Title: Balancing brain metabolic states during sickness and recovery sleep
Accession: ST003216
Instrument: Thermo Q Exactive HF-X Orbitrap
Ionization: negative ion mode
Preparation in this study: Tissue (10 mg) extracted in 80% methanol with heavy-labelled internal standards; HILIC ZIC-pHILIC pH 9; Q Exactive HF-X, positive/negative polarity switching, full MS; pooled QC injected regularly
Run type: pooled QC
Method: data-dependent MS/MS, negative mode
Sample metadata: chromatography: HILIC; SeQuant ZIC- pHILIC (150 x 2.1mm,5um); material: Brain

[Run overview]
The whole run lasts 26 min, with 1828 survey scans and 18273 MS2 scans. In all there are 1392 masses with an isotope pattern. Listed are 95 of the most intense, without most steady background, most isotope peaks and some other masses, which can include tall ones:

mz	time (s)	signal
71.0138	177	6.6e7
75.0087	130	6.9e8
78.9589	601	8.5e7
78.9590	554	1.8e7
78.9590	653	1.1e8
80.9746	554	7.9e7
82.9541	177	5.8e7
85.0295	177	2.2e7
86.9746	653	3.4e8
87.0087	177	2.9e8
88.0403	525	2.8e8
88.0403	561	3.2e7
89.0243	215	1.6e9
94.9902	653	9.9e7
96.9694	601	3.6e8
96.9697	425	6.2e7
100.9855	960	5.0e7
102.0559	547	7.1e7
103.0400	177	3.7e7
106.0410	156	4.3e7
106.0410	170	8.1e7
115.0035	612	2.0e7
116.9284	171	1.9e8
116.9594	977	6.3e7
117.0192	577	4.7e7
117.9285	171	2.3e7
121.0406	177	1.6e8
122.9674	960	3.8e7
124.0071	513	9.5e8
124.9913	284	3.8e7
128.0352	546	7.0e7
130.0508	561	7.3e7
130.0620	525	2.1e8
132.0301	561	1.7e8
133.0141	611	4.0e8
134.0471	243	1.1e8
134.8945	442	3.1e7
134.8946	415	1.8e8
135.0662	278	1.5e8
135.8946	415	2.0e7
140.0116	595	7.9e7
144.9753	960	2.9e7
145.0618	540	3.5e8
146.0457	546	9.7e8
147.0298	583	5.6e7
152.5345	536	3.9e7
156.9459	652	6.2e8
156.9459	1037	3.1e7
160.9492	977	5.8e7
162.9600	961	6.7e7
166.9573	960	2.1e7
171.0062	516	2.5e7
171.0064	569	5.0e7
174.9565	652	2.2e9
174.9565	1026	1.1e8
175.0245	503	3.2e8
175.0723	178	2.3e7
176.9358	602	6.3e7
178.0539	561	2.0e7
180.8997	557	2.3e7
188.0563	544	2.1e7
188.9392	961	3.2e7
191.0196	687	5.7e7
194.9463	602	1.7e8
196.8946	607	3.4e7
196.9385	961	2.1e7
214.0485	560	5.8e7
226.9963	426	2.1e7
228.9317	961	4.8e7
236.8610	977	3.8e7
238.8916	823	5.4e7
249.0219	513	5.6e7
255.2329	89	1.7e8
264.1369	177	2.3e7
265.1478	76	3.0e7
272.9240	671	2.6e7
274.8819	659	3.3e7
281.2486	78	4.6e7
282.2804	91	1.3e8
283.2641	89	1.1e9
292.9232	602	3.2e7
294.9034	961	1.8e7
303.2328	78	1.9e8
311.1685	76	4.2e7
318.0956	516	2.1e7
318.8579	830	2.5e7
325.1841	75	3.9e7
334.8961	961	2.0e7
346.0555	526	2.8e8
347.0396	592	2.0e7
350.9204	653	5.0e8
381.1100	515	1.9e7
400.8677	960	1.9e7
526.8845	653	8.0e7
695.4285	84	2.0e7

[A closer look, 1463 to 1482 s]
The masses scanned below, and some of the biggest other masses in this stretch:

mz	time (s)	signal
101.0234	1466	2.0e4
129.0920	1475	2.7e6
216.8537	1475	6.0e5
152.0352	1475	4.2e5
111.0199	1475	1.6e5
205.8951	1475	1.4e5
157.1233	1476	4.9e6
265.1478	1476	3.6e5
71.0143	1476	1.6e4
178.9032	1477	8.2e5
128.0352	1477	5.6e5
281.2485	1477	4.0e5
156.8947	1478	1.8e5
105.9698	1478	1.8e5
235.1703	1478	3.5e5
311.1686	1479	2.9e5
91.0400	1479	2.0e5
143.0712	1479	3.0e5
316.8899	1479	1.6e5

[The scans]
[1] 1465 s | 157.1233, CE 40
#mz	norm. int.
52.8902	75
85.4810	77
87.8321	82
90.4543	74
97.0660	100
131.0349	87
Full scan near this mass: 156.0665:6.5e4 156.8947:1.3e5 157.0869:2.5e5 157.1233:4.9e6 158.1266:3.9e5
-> Composition C9H17O2-; not identified further. This scan alone may not settle the call. Much of the strong signal is not assigned to this ion.

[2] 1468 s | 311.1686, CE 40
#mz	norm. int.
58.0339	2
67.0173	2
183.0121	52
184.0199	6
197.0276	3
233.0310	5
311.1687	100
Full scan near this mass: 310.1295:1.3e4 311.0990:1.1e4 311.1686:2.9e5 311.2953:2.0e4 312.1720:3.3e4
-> Likely formula C17H28O3S ([M-H]-, ion C17H27O3S-). (p = 0.98). Likely class: Benzene and substituted derivatives.
Chance of each structure for C17H28O3S [M-H]-:
- 4-undecan-3-ylbenzenesulfonic acid, CCCCCCCCC(CC)c1ccc(S(=O)(=O)O)cc1 (13%)
- 4-undecan-6-ylbenzenesulfonic acid, CCCCCC(CCCCC)c1ccc(S(=O)(=O)O)cc1 (11%)
- C11-LAS, CCCCCCC(CCCC)c1ccc(S(=O)(=O)O)cc1 (7%)
- 4-undecan-2-ylbenzenesulfonic acid, CCCCCCCCCC(C)c1ccc(S(=O)(=O)O)cc1 (7%)
- something else (62%)
Peaks:
- m/z 311.1687 C17H27O3S- precursor
- m/z 197.0276 C9H9O3S-
- m/z 184.0199 C8H8O3S-•
- m/z 183.0121 C8H7O3S-

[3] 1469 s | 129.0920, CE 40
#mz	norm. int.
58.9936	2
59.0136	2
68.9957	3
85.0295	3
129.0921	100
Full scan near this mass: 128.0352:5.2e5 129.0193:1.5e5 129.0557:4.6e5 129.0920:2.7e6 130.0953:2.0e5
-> Likely formula C7H14O2 ([M-H]-, ion C7H13O2-). (p = 0.99). Likely class: Fatty Acyls.
Chance of each structure for C7H14O2 [M-H]-:
- 3,4-dimethyl valeric acid, CC(C)C(C)CC(=O)O (7%)
- 2,2-Dimethylpentanoic acid, CCCC(C)(C)C(=O)O (6%)
- CCCC(C)CC(=O)O (4%)
- something else (83%)
Peaks:
- m/z 129.0921 C7H13O2- precursor
- m/z 85.0295 C4H5O2- loss of C3H8
- m/z 59.0136 C2H3O2- loss of C5H10

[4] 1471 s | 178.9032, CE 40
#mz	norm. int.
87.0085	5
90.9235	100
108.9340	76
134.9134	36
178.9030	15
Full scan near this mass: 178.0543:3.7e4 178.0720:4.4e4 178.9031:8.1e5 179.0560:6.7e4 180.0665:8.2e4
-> Likely inorganic or metal-containing ion. (p = 0.80)

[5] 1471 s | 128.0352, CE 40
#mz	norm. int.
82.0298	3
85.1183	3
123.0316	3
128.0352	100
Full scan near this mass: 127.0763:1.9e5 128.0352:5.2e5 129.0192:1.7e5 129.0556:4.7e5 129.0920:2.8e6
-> Composition C5H6NO3-; not identified further.

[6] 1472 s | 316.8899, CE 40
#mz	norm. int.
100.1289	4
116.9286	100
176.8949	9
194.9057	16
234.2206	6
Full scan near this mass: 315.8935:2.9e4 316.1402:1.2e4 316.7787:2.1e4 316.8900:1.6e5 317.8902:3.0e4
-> Likely inorganic or metal-containing ion. This scan alone may not settle the call. (p = 0.78)

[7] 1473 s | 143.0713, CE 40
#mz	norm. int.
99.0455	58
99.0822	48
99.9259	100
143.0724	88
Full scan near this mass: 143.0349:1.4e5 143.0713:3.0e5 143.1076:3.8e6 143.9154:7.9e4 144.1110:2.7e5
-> Composition C7H11O3-; not identified further. (p = 0.97) The spectrum may be mixed.
Peaks:
- m/z 143.0724 C7H11O3- precursor
- m/z 99.0822 C6H11O- loss of CO2
- m/z 99.0455 C5H7O2- loss of C2H4O

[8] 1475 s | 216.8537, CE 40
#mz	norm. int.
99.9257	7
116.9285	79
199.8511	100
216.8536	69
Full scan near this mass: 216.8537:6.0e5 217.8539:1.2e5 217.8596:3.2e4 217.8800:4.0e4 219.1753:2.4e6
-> Likely inorganic or metal-containing ion. (p = 0.80)

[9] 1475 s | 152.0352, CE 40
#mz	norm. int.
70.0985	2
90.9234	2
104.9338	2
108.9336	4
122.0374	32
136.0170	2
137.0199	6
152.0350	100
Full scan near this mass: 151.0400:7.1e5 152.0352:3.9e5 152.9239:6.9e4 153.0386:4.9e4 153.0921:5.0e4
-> Likely formula C7H7NO3 ([M-H]-, ion C7H6NO3-).

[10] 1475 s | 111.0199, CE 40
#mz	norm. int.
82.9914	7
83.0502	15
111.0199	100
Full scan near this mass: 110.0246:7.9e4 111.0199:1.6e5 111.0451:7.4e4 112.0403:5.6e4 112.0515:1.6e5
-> Composition C4H3N2O2-; not identified further. This scan alone may not settle the call. The spectrum may be mixed.

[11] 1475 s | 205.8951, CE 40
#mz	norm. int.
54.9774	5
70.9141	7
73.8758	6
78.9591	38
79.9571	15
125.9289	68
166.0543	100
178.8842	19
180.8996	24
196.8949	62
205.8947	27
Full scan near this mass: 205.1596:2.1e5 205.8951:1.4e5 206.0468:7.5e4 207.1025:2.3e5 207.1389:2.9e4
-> Likely inorganic or metal-containing ion. (p = 0.80)

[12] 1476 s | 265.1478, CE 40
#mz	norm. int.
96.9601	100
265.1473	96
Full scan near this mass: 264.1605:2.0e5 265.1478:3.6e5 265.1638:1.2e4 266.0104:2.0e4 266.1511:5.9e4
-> Likely formula C12H26O4S ([M-H]-, ion C12H25O4S-). (p = 0.93).
Peaks:
- m/z 265.1473 C12H25O4S- precursor
- m/z 96.9601 HO4S-

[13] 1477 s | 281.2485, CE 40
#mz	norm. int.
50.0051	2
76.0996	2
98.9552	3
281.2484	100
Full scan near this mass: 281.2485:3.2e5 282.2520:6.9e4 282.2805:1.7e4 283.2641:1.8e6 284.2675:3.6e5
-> Likely formula C18H34O2 ([M-H]-, ion C18H33O2-).

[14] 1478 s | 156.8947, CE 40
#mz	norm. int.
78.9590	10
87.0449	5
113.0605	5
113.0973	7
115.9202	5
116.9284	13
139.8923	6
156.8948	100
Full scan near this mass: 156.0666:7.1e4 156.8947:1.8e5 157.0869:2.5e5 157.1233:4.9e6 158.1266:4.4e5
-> Likely inorganic or metal-containing ion. (p = 0.80) The spectrum may be mixed.

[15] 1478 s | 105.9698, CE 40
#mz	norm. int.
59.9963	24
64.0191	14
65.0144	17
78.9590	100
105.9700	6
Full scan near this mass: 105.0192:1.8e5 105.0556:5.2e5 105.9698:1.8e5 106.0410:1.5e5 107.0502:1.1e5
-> Composition CHNO3P-; not identified further. This ion alone may not settle the call. (p = 0.97).
Peaks:
- m/z 105.9700 CHNO3P- precursor
- m/z 78.9590 O3P- loss of HCN

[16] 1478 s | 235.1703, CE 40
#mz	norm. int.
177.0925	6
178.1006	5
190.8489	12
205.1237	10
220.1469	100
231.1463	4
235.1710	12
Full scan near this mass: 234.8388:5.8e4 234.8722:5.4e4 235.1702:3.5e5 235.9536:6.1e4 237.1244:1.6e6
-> Likely formula C15H24O2 ([M-H]-, ion C15H23O2-). (p = 1.00). Likely class: Phenols.
Chance of each structure for C15H24O2 [M-H]-:
- 2,6-di-tert-butyl-4-methoxyphenol, COc1cc(C(C)(C)C)c(O)c(C(C)(C)C)c1 (31%)
- 2,5-Di-tert-butyl-4-methoxyphenol, COc1cc(C(C)(C)C)c(O)cc1C(C)(C)C (16%)
- something else (53%)
Peaks:
- m/z 235.1710 C15H23O2- precursor
- m/z 220.1469 C14H20O2-•
- m/z 205.1237 C13H17O2- loss of C2H6
- m/z 177.0925 C11H13O2- loss of C4H10

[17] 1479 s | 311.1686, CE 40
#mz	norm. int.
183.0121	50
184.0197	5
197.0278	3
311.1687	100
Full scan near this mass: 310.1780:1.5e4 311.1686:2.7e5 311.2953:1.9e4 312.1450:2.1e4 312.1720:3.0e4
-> Likely formula C17H28O3S ([M-H]-, ion C17H27O3S-). (p = 0.99). Likely class: Benzene and substituted derivatives.
Chance of each structure for C17H28O3S [M-H]-:
- 4-undecan-3-ylbenzenesulfonic acid, CCCCCCCCC(CC)c1ccc(S(=O)(=O)O)cc1 (13%)
- 4-undecan-6-ylbenzenesulfonic acid, CCCCCC(CCCCC)c1ccc(S(=O)(=O)O)cc1 (11%)
- C11-LAS, CCCCCCC(CCCC)c1ccc(S(=O)(=O)O)cc1 (7%)
- 4-undecan-2-ylbenzenesulfonic acid, CCCCCCCCCC(C)c1ccc(S(=O)(=O)O)cc1 (7%)
- something else (62%)
Peaks:
- m/z 311.1687 C17H27O3S- precursor
- m/z 197.0278 C9H9O3S-
- m/z 183.0121 C8H7O3S-

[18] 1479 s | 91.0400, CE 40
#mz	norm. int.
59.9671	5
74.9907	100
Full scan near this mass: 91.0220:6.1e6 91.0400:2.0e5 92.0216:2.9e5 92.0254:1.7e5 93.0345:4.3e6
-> Tentative composition C3H7O3-. This scan alone may not settle the call. Much of the strong signal is not assigned to this ion. The spectrum may be mixed.

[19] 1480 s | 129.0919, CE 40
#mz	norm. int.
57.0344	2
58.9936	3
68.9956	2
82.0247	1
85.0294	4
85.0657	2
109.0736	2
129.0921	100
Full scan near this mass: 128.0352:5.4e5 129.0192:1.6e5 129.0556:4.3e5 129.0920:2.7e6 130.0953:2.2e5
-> Likely formula C7H14O2 ([M-H]-, ion C7H13O2-). (p = 0.98). Likely class: Fatty Acyls.
Peaks:
- m/z 129.0921 C7H13O2- precursor
- m/z 85.0657 C5H9O- loss of C2H4O
- m/z 85.0294 C4H5O2- loss of C3H8
- m/z 57.0344 C3H5O- loss of C4H8O

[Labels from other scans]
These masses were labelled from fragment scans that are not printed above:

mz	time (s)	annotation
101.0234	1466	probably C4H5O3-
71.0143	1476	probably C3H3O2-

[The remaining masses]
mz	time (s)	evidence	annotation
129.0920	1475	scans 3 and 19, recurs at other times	probably C7H14O2 [M-H]- (perhaps background, or a peak's tail)
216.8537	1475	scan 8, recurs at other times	probably an inorganic or metal-containing ion (perhaps background, or a peak's tail)
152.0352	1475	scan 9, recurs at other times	probably C7H7NO3 [M-H]- (perhaps background, or a peak's tail)
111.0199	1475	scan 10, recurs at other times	probably C4H3N2O2- (the spectrum may be mixed) (perhaps background, or a peak's tail)
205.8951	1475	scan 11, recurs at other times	probably an inorganic or metal-containing ion (perhaps background, or a peak's tail)
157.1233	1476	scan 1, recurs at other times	probably C9H17O2- (the spectrum may be mixed) (perhaps background, or a peak's tail)
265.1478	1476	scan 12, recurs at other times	probably C12H26O4S [M-H]- (perhaps background, or a peak's tail)
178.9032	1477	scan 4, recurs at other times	probably an inorganic or metal-containing ion (perhaps background, or a peak's tail)
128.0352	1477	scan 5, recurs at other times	probably C5H6NO3- (perhaps background, or a peak's tail)
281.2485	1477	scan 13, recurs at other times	probably C18H34O2 [M-H]- (perhaps background, or a peak's tail)
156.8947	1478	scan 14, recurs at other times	probably an inorganic or metal-containing ion (perhaps background, or a peak's tail)
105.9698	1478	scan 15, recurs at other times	probably CHNO3P- (perhaps background, or a peak's tail)
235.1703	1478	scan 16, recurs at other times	probably C15H24O2 [M-H]- (perhaps background, or a peak's tail)
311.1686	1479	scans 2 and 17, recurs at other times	probably C17H28O3S [M-H]- (perhaps background, or a peak's tail)
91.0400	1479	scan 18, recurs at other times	tentatively C3H7O3- (the spectrum may be mixed) (perhaps background, or a peak's tail)
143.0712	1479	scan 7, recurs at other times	C7H11O3- (the spectrum may be mixed) (perhaps background, or a peak's tail)
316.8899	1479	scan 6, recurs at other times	probably an inorganic or metal-containing ion (perhaps background, or a peak's tail)